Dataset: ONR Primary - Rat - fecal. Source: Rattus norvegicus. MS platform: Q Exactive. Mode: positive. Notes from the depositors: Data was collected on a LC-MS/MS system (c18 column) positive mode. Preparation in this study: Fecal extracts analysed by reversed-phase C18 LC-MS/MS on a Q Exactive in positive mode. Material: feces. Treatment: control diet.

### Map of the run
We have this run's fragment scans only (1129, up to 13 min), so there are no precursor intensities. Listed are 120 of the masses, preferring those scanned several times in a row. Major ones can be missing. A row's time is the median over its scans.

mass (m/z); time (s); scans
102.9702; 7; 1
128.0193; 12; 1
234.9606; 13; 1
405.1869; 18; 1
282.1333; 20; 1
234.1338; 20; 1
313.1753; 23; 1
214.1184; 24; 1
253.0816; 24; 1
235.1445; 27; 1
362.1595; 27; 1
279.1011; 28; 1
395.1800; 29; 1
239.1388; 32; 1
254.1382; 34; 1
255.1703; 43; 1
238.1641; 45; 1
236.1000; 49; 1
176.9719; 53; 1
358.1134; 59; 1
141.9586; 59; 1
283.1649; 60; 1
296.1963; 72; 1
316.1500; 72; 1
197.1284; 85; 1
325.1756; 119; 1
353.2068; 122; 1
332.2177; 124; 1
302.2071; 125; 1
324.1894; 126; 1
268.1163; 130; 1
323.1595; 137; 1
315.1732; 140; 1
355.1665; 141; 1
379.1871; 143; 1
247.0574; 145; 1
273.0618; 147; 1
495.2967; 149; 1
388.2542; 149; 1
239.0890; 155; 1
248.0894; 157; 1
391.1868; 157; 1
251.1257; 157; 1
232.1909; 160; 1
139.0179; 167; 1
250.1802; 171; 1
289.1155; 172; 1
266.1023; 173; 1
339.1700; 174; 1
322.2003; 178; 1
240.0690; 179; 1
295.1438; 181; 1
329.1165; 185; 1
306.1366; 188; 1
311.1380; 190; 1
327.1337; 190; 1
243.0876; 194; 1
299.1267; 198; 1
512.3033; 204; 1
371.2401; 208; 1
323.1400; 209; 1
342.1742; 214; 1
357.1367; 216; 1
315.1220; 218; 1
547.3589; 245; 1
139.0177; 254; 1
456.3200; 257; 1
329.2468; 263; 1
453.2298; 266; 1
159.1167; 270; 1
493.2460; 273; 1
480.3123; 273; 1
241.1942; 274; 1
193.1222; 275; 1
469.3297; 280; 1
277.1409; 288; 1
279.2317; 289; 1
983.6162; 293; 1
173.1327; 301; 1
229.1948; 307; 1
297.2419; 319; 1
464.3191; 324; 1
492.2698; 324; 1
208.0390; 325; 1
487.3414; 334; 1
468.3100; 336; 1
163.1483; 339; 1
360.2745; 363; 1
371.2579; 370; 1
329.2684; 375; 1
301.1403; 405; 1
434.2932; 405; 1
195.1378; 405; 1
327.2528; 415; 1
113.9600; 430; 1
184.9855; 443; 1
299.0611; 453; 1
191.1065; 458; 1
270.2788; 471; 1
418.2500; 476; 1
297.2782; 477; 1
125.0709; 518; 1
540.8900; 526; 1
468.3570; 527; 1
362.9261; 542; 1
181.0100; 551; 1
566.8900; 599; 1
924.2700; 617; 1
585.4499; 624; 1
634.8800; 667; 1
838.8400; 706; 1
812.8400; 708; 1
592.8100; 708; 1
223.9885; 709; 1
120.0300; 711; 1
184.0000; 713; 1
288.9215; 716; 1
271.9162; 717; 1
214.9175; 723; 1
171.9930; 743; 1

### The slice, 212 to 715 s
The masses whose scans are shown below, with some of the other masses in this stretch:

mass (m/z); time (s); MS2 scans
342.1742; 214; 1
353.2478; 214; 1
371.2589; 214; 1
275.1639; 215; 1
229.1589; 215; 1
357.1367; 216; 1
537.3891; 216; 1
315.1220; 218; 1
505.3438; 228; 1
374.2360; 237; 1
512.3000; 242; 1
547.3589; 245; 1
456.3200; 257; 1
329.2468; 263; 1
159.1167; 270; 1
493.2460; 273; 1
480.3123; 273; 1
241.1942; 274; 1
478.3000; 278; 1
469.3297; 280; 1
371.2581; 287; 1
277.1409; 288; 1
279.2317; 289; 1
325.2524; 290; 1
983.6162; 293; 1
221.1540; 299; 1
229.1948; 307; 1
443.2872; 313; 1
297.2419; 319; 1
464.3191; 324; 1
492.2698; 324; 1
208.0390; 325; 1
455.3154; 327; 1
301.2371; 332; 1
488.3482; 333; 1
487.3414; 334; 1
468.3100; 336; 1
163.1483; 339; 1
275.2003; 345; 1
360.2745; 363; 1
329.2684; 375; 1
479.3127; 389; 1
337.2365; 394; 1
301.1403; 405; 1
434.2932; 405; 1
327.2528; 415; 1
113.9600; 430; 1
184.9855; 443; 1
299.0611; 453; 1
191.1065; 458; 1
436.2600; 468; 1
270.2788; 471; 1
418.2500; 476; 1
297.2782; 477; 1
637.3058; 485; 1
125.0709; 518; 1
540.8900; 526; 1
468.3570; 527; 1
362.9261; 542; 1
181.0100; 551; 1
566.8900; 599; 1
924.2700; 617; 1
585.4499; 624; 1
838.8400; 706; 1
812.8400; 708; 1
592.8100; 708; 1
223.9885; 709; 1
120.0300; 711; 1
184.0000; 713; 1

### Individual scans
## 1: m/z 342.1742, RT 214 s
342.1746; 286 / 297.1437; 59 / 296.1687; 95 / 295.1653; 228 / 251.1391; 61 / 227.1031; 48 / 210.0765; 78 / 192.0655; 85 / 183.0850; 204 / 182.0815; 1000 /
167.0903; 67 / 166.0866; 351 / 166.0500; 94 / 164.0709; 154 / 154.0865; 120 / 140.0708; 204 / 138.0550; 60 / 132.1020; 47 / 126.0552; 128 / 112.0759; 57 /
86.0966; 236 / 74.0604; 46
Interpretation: By mass alone: 154.0865 C8H12NO2+, 140.0708 C7H10NO2+, 126.0552 C6H8NO2+, 112.0759 C6H10NO+, 86.0966 C5H12N+. Ranked ion formulas (unconfirmed): C17H28NO4S+ 0.28.

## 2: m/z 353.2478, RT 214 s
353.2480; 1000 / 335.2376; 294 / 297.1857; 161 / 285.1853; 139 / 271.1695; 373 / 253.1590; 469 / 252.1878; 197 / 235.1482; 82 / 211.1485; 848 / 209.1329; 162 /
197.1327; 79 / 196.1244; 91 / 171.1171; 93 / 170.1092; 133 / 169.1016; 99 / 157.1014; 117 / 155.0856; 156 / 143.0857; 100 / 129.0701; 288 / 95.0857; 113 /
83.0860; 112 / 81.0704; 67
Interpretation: Composition C24H33O2+; not identified further. Class: Steroids and steroid derivatives.
Peaks:
81.0704: C6H9+
83.0860: C6H11+
95.0857: C7H11+
129.0701: C10H9+
143.0857: C11H11+
155.0856: C12H11+ (loss of C12H22O2)
157.1014: C12H13+ (loss of C12H20O2)
169.1016: C13H13+ (loss of C11H20O2)
170.1092: C13H14+•
171.1171: C13H15+ (loss of C11H18O2)
196.1244: C15H16+•
197.1327: C15H17+ (loss of C9H16O2)
209.1329: C16H17+ (loss of C8H16O2)
211.1485: C16H19+ (loss of C8H14O2)
235.1482: C18H19+ (loss of C6H14O2)
252.1878: C19H24+•
253.1590: C18H21O+ (loss of C6H12O)
271.1695: C18H23O2+ (loss of C6H10)
285.1853: C19H25O2+ (loss of C5H8)
297.1857: C20H25O2+ (loss of C4H8)
335.2376: C24H31O+ (loss of H2O)
353.2480: C24H33O2+ (precursor)

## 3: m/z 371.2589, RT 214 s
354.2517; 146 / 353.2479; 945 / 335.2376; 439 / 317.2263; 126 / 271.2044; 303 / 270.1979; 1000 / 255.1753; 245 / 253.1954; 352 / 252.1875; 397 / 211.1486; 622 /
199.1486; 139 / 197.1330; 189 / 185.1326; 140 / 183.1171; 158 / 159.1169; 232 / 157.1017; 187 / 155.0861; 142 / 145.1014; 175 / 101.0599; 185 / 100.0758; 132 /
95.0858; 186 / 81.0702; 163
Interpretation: Composition C24H35O3+; not identified further. Class: Steroids and steroid derivatives.
Peaks:
81.0702: C6H9+
95.0858: C7H11+
101.0599: C5H9O2+
145.1014: C11H13+
155.0861: C12H11+
157.1017: C12H13+
159.1169: C12H15+
183.1171: C14H15+ (loss of C10H20O3)
185.1326: C14H17+ (loss of C10H18O3)
197.1330: C15H17+ (loss of C9H18O3)
199.1486: C15H19+ (loss of C9H16O3)
211.1486: C16H19+ (loss of C8H16O3)
252.1875: C19H24+•
253.1954: C19H25+ (loss of C5H10O3)
255.1753: C18H23O+ (loss of C6H12O2)
270.1979: C19H26O+•
317.2263: C24H29+ (loss of 3 H2O)
335.2376: C24H31O+ (loss of 2 H2O)
353.2479: C24H33O2+ (loss of H2O)

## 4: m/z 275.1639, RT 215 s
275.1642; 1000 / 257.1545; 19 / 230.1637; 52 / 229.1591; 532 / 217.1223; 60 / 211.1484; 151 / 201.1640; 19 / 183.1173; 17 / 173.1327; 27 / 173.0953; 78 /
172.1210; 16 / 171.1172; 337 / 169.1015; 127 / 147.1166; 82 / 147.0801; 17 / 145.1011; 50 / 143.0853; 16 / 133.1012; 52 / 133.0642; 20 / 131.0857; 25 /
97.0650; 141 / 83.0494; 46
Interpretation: Composition C17H23O3+; not identified further.
Peaks:
83.0494: C5H7O+ (loss of C12H16O2)
97.0650: C6H9O+ (loss of C11H14O2)
131.0857: C10H11+ (loss of C7H12O3)
133.1012: C10H13+ (loss of C7H10O3)
145.1011: C11H13+ (loss of C6H10O3)
147.1166: C11H15+ (loss of C6H8O3)
169.1015: C13H13+ (loss of C4H10O3)
171.1172: C13H15+ (loss of C4H8O3)
173.0953: C12H13O+ (loss of C5H10O2)
173.1327: C13H17+ (loss of C4H6O3)
211.1484: C16H19+ (loss of CH2O2 + H2O)
217.1223: C14H17O2+ (loss of C3H6O)
229.1591: C16H21O+ (loss of CH2O2)
275.1642: C17H23O3+ (precursor)

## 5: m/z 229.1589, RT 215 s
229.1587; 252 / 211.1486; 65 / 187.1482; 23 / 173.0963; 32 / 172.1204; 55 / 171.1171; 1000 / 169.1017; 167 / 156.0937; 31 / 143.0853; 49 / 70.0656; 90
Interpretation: Composition C16H21O+; not identified further. Possibly formed in the source.
Peaks:
143.0853: C11H11+ (loss of C5H10O)
169.1017: C13H13+ (loss of C3H8O)
171.1171: C13H15+ (loss of C3H6O)
211.1486: C16H19+ (loss of H2O)
229.1587: C16H21O+ (precursor)

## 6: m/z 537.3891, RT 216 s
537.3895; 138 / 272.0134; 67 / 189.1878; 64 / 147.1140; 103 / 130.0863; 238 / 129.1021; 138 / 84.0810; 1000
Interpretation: [M+H]+ of C30H52N2O6; probably Lys-CA, CC(CCC(=O)NC(CCCCN)C(=O)O)C1CCC2C3C(O)CC4CC(O)CCC4(C)C3CC(O)C12C or a near isomer. Class: Steroids and steroid derivatives.
Peaks:
84.0810: C5H10N+
129.1021: C6H13N2O+
130.0863: C6H12NO2+
537.3895: C30H53N2O6+ (precursor)

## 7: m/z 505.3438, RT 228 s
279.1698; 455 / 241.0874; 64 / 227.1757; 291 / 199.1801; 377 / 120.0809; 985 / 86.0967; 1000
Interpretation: By mass alone: 120.0809 C8H10N+, 86.0967 C5H12N+. Ranked ion formulas (unconfirmed): C32H45N2O3+ 0.16.

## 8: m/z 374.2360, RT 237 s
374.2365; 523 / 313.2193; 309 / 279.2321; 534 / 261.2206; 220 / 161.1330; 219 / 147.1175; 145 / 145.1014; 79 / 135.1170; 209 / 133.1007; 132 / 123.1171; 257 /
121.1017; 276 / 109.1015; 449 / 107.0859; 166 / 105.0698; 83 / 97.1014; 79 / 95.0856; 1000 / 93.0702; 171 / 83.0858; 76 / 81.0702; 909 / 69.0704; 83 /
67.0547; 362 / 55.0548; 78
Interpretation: Ranked ion formulas (unconfirmed): C19H36NO4S+ 0.90. Top candidate: [M+H]+ of C19H35NO4S. Assuming C19H36NO4S+: assigned product ions: 313.2193 C18H33O2S+, 279.2321 C18H31O2+, 261.2206 C18H29O+, 161.1330 C12H17+, 147.1175 C11H15+, 145.1014 C11H13+, 135.1170 C10H15+, 133.1007 C10H13+, 123.1171 C9H15+, 121.1017 C9H13+, 109.1015 C8H13+, 107.0859 C8H11+, 105.0698 C8H9+, 97.1014 C7H13+, 95.0856 C7H11+, 93.0702 C7H9+, 83.0858 C6H11+, 81.0702 C6H9+, 69.0704 C5H9+, 67.0547 C5H7+, 55.0548 C4H7+.

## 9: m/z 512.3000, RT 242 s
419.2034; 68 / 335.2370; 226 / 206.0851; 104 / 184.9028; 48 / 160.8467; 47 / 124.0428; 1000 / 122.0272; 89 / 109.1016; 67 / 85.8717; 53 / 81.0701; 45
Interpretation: C27H46NO6S+; most likely C27H45NO6S as [M+H]+. No structure assigned. Class: Steroids and steroid derivatives.
Chance of each structure for C27H45NO6S [M+H]+:
CC(CCC(=O)NCCS(C)(=O)=O)C1CCC2C3C(=O)CC4CC(O)CCC4(C)C3CC(O)C12C (in silico) (18%)
other (82%)
Peaks:
81.0701: C6H9+
109.1016: C8H13+
122.0272: C3H8NO2S+
124.0428: C3H10NO2S+
206.0851: C8H16NO3S+
335.2370: C24H31O+

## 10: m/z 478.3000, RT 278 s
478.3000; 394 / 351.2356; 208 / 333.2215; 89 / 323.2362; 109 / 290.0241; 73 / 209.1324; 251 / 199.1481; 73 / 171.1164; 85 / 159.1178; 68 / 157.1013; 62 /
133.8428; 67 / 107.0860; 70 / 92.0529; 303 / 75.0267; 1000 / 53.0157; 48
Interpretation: C27H44NO4S+; most likely C27H43NO4S as [M+H]+. No structure assigned. Class: Steroids and steroid derivatives.
Chance of each structure for C27H43NO4S [M+H]+:
CSCCNC(=O)CCC(C)C1CCC2C3C(=O)CC4CC(O)CCC4(C)C3CC(=O)C12C (in silico) (14%)
other (86%)
Peaks:
75.0267: C3H7S+
92.0529: C3H10NS+
107.0860: C8H11+
157.1013: C12H13+
159.1178: C12H15+
171.1164: C13H15+
199.1481: C15H19+
209.1324: C16H17+
323.2362: C23H31O+
333.2215: C24H29O+
351.2356: C21H35O2S+ (loss of C6H9NO2)
478.3000: C27H44NO4S+ (precursor)

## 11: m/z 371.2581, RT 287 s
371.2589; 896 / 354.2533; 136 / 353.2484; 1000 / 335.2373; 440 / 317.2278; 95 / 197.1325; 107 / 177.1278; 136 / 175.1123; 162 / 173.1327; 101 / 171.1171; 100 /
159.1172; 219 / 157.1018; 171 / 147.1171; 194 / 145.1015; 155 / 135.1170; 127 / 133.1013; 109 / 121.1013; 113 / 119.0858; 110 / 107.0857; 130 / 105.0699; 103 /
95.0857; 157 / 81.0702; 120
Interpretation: Composition C24H35O3+; not identified further. Class: Steroids and steroid derivatives. Possibly formed in the source.
Peaks:
81.0702: C6H9+
95.0857: C7H11+
105.0699: C8H9+
107.0857: C8H11+
119.0858: C9H11+
121.1013: C9H13+
133.1013: C10H13+
135.1170: C10H15+
145.1015: C11H13+
147.1171: C11H15+
157.1018: C12H13+
159.1172: C12H15+
171.1171: C13H15+
173.1327: C13H17+ (loss of C11H18O3)
175.1123: C12H15O+ (loss of C12H20O2)
177.1278: C12H17O+ (loss of C12H18O2)
197.1325: C15H17+ (loss of C9H18O3)
317.2278: C24H29+ (loss of 3 H2O)
335.2373: C24H31O+ (loss of 2 H2O)
353.2484: C24H33O2+ (loss of H2O)
371.2589: C24H35O3+ (precursor)

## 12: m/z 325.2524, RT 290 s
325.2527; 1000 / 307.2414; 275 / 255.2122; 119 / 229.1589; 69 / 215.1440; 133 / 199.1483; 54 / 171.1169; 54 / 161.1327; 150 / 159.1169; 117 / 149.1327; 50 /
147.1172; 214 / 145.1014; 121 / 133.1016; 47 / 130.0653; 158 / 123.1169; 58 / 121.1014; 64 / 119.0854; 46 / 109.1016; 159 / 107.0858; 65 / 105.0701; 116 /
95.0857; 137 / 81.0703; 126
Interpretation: Composition C23H33O+; not identified further. Class: Steroids and steroid derivatives.
Peaks:
81.0703: C6H9+
95.0857: C7H11+
105.0701: C8H9+
107.0858: C8H11+
109.1016: C8H13+
119.0854: C9H11+
121.1014: C9H13+
123.1169: C9H15+
133.1016: C10H13+ (loss of C13H20O)
145.1014: C11H13+ (loss of C12H20O)
147.1172: C11H15+ (loss of C12H18O)
149.1327: C11H17+ (loss of C12H16O)
159.1169: C12H15+ (loss of C11H18O)
161.1327: C12H17+ (loss of C11H16O)
171.1169: C13H15+ (loss of C10H18O)
199.1483: C15H19+ (loss of C8H14O)
215.1440: C15H19O+ (loss of C8H14)
229.1589: C16H21O+ (loss of C7H12)
255.2122: C19H27+ (loss of C4H6O)
307.2414: C23H31+ (loss of H2O)
325.2527: C23H33O+ (precursor)

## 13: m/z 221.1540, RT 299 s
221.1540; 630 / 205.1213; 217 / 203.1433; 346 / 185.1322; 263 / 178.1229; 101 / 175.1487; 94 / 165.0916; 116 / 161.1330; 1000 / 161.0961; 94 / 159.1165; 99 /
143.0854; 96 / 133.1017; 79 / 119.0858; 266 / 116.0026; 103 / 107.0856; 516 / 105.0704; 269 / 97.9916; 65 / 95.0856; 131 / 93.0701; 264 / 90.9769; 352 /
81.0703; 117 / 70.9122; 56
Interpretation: C14H21O2+; most likely C14H20O2 as [M+H]+. No structure assigned.
Peaks:
81.0703: C6H9+ (loss of C8H12O2)
93.0701: C7H9+ (loss of C7H12O2)
95.0856: C7H11+ (loss of C7H10O2)
105.0704: C8H9+ (loss of C6H12O2)
107.0856: C8H11+ (loss of C6H10O2)
119.0858: C9H11+ (loss of C5H10O2)
133.1017: C10H13+ (loss of C4H8O2)
143.0854: C11H11+
159.1165: C12H15+ (loss of C2H6O2)
161.0961: C11H13O+ (loss of C3H8O)
161.1330: C12H17+ (loss of C2H4O2)
165.0916: C10H13O2+ (loss of C4H8)
175.1487: C13H19+ (loss of CH2O2)
185.1322: C14H17+ (loss of 2 H2O)
203.1433: C14H19O+ (loss of H2O)
221.1540: C14H21O2+ (precursor)

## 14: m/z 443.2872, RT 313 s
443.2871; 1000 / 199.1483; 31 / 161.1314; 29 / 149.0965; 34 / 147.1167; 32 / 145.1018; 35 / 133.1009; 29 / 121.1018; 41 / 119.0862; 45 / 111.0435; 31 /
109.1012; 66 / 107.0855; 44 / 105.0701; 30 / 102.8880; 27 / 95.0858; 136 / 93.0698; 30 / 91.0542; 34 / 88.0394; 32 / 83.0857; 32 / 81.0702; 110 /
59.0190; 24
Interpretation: C24H40N2NaO4+; most likely C24H40N2O4 as [M+Na]+. No structure assigned. This ion alone may not settle the call.
Peaks:
81.0702: C6H9+
83.0857: C6H11+
88.0394: C3H6NO2+
91.0542: C7H7+
93.0698: C7H9+
95.0858: C7H11+
105.0701: C8H9+
107.0855: C8H11+
109.1012: C8H13+
111.0435: C6H7O2+
119.0862: C9H11+
121.1018: C9H13+
133.1009: C10H13+
145.1018: C11H13+
147.1167: C11H15+
149.0965: C10H13O+
199.1483: C15H19+
443.2871: C24H40N2NaO4+ (precursor)

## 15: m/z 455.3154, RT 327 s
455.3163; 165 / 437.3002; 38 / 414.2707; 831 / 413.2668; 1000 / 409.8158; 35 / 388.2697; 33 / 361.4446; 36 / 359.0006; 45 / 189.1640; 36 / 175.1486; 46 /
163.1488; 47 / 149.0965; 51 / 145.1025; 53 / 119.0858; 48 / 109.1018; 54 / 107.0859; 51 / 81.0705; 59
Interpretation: Best ion formula, uncertain: C27H44NaO4+. A better scan would help confirm this.
Chance of each structure for C27H44O4 [M+Na]+:
Calcitetrol, C=C1C(=CC=C2CCCC3(C)C2CCC3C(C)CCC(O)C(C)(C)O)CC(O)CC1O (19%)
other (81%)
Peaks:
81.0705: C6H9+
107.0859: C8H11+
109.1018: C8H13+
119.0858: C9H11+
149.0965: C10H13O+
163.1488: C12H19+
175.1486: C13H19+
413.2668: C24H38NaO4+ (loss of C3H6)
455.3163: C27H44NaO4+ (precursor)

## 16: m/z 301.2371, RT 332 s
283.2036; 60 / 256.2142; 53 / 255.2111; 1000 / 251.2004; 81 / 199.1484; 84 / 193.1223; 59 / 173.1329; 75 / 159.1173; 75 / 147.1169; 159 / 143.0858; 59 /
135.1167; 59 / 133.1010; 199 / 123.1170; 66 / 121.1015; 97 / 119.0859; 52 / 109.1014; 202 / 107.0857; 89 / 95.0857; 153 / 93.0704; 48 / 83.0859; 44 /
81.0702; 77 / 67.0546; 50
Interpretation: C17H33O4+; most likely C17H32O4 as [M+H]+. No structure assigned.

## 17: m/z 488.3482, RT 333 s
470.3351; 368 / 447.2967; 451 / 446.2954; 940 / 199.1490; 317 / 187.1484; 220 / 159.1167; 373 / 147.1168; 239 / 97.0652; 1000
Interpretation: By mass alone: 159.1167 C12H15+, 147.1168 C11H15+, 97.0652 C6H9O+.

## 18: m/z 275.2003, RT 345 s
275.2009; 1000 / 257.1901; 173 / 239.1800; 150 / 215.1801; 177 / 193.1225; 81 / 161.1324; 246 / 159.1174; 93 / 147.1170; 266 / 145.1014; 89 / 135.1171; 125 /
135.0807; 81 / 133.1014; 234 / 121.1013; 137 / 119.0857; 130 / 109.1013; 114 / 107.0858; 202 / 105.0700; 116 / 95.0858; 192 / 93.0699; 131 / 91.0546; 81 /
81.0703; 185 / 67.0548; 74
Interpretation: Composition C18H27O2+; not identified further. Class: Fatty Acyls.
Peaks:
67.0548: C5H7+
81.0703: C6H9+ (loss of C12H18O2)
91.0546: C7H7+ (loss of C11H20O2)
93.0699: C7H9+ (loss of C11H18O2)
95.0858: C7H11+ (loss of C11H16O2)
105.0700: C8H9+ (loss of C10H18O2)
107.0858: C8H11+ (loss of C10H16O2)
109.1013: C8H13+ (loss of C10H14O2)
119.0857: C9H11+ (loss of C9H16O2)
121.1013: C9H13+ (loss of C9H14O2)
133.1014: C10H13+ (loss of C8H14O2)
135.0807: C9H11O+ (loss of C9H16O)
135.1171: C10H15+ (loss of C8H12O2)
145.1014: C11H13+ (loss of C7H14O2)
147.1170: C11H15+ (loss of C7H12O2)
159.1174: C12H15+ (loss of C6H12O2)
161.1324: C12H17+ (loss of C6H10O2)
193.1225: C12H17O2+ (loss of C6H10)
215.1801: C16H23+ (loss of C2H4O2)
239.1800: C18H23+ (loss of 2 H2O)
257.1901: C18H25O+ (loss of H2O)
275.2009: C18H27O2+ (precursor)

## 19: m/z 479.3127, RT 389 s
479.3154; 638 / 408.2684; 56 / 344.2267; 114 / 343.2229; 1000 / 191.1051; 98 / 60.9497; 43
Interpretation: Best ion formula, uncertain: C29H44NaO4+. This ion alone may not settle the call.

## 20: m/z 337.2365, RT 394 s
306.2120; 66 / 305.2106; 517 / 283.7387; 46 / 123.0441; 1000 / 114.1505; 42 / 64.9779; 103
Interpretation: Best ion formula, uncertain: C20H33O4+.
Peaks:
123.0441: C7H7O2+
305.2106: C19H29O3+ (loss of CH4O)

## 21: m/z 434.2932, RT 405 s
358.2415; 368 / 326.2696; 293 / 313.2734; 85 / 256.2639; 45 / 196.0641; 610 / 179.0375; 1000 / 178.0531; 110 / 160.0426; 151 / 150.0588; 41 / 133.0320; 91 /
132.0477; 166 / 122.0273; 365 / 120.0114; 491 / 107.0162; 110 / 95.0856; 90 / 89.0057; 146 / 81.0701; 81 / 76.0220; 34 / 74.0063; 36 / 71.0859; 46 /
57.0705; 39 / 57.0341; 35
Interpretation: [M+H]+ of C22H43NO5S; a weak lead is CCCCCCCCCCCCCCCC(=O)NC(CSCC(O)CO)C(=O)O or something close to it. Class: Carboxylic acids and derivatives.
Peaks:
71.0859: C5H11+
81.0701: C6H9+
89.0057: C3H5OS+
95.0856: C7H11+
107.0162: C3H7O2S+
120.0114: C3H6NO2S+
122.0273: C3H8NO2S+
132.0477: C5H10NOS+
133.0320: C5H9O2S+
150.0588: C5H12NO2S+
160.0426: C6H10NO2S+
178.0531: C6H12NO3S+
179.0375: C6H11O4S+
196.0641: C6H14NO4S+
256.2639: C16H34NO+ (loss of C6H10O4S)
313.2734: C19H37O3+ (loss of C3H7NO2S)
326.2696: C19H36NO3+ (loss of C3H8O2S)
358.2415: C19H36NO3S+ (loss of C3H8O2)

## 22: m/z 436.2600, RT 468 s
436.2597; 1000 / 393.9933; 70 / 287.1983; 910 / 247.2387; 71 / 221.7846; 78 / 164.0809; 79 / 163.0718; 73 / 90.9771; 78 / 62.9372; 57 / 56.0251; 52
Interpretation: Best ion formula, uncertain: C26H34N3O3+.
Peaks:
287.1983: C17H25N3O+•
436.2597: C26H34N3O3+ (precursor)

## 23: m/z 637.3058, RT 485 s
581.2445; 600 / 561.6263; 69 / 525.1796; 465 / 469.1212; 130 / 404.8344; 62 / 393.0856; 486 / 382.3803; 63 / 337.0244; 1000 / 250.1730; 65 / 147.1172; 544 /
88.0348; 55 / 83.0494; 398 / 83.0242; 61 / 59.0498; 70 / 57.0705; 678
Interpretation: Tentatively CC(C)(C)c1ccc(OP2(=O)OCC3(CO2)COP(=O)(Oc2ccc(C(C)(C)C)cc2C(C)(C)C)OC3)c(C(C)(C)C)c1 (C33H50O8P2, [M+H]+).
Chance of each structure for C33H50O8P2 [M+H]+:
CC(C)(C)c1ccc(OP2(=O)OCC3(CO2)COP(=O)(Oc2ccc(C(C)(C)C)cc2C(C)(C)C)OC3)c(C(C)(C)C)c1 (64%)
other (36%)
Peaks:
57.0705: C4H9+
59.0498: C3H7O+
83.0494: C5H7O+
147.1172: C11H15+
337.0244: C11H15O8P2+
393.0856: C15H23O8P2+
525.1796: C25H35O8P2+ (loss of C8H16)
581.2445: C29H43O8P2+ (loss of C4H8)

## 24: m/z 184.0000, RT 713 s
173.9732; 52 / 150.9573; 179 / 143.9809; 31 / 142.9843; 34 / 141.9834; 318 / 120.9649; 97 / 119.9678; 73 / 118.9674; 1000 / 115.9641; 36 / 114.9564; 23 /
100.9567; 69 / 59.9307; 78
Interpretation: Reads as inorganic or metal-containing ion.

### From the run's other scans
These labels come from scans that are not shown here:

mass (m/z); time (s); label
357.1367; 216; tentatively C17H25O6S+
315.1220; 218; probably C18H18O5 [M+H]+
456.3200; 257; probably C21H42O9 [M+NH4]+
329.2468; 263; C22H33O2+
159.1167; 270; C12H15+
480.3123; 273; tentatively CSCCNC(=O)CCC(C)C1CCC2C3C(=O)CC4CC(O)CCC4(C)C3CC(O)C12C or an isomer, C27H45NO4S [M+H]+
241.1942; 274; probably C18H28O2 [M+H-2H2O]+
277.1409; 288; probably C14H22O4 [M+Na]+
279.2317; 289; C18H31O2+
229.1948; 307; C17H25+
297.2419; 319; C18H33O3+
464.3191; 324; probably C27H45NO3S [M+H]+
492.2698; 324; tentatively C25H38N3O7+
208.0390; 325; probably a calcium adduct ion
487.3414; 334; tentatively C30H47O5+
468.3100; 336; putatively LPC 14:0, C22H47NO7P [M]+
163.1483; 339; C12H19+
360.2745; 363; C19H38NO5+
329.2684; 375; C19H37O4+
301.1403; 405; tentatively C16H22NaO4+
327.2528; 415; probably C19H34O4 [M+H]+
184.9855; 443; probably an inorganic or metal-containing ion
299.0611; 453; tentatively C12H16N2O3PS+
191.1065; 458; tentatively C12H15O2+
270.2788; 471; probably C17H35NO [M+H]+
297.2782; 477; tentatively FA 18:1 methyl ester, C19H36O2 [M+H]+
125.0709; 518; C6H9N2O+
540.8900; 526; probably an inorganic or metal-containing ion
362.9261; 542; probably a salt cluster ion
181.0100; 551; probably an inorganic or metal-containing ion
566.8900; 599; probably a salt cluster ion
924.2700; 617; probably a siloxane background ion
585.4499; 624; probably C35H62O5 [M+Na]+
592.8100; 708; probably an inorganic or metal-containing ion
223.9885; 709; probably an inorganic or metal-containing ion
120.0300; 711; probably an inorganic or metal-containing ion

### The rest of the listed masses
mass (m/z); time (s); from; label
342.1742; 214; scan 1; unknown
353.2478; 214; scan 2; C24H33O2+
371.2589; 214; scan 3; C24H35O3+
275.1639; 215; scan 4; C17H23O3+
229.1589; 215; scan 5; C16H21O+
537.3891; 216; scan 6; likely Lys-CA or an isomer, C30H52N2O6 [M+H]+
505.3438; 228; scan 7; unknown
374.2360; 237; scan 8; unknown
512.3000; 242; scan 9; probably C27H45NO6S [M+H]+
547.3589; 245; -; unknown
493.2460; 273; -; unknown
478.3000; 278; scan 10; probably C27H43NO4S [M+H]+
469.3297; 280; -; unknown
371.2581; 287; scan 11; C24H35O3+
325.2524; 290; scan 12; C23H33O+
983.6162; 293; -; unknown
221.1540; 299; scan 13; probably C14H20O2 [M+H]+
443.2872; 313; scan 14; probably C24H40N2O4 [M+Na]+
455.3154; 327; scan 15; tentatively C27H44NaO4+
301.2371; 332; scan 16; probably C17H32O4 [M+H]+
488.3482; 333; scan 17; unknown
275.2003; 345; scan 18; C18H27O2+
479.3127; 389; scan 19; tentatively C29H44NaO4+
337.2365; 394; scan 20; tentatively C20H33O4+
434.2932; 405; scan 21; tentatively CCCCCCCCCCCCCCCC(=O)NC(CSCC(O)CO)C(=O)O or an isomer, C22H43NO5S [M+H]+
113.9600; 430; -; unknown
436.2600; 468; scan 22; tentatively C26H34N3O3+
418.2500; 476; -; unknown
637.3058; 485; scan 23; tentatively CC(C)(C)c1ccc(OP2(=O)OCC3(CO2)COP(=O)(Oc2ccc(C(C)(C)C)cc2C(C)(C)C)OC3)c(C(C)(C)C)c1, C33H50O8P2 [M+H]+, usually a lab contaminant
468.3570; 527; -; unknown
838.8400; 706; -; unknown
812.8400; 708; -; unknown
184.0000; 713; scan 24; probably an inorganic or metal-containing ion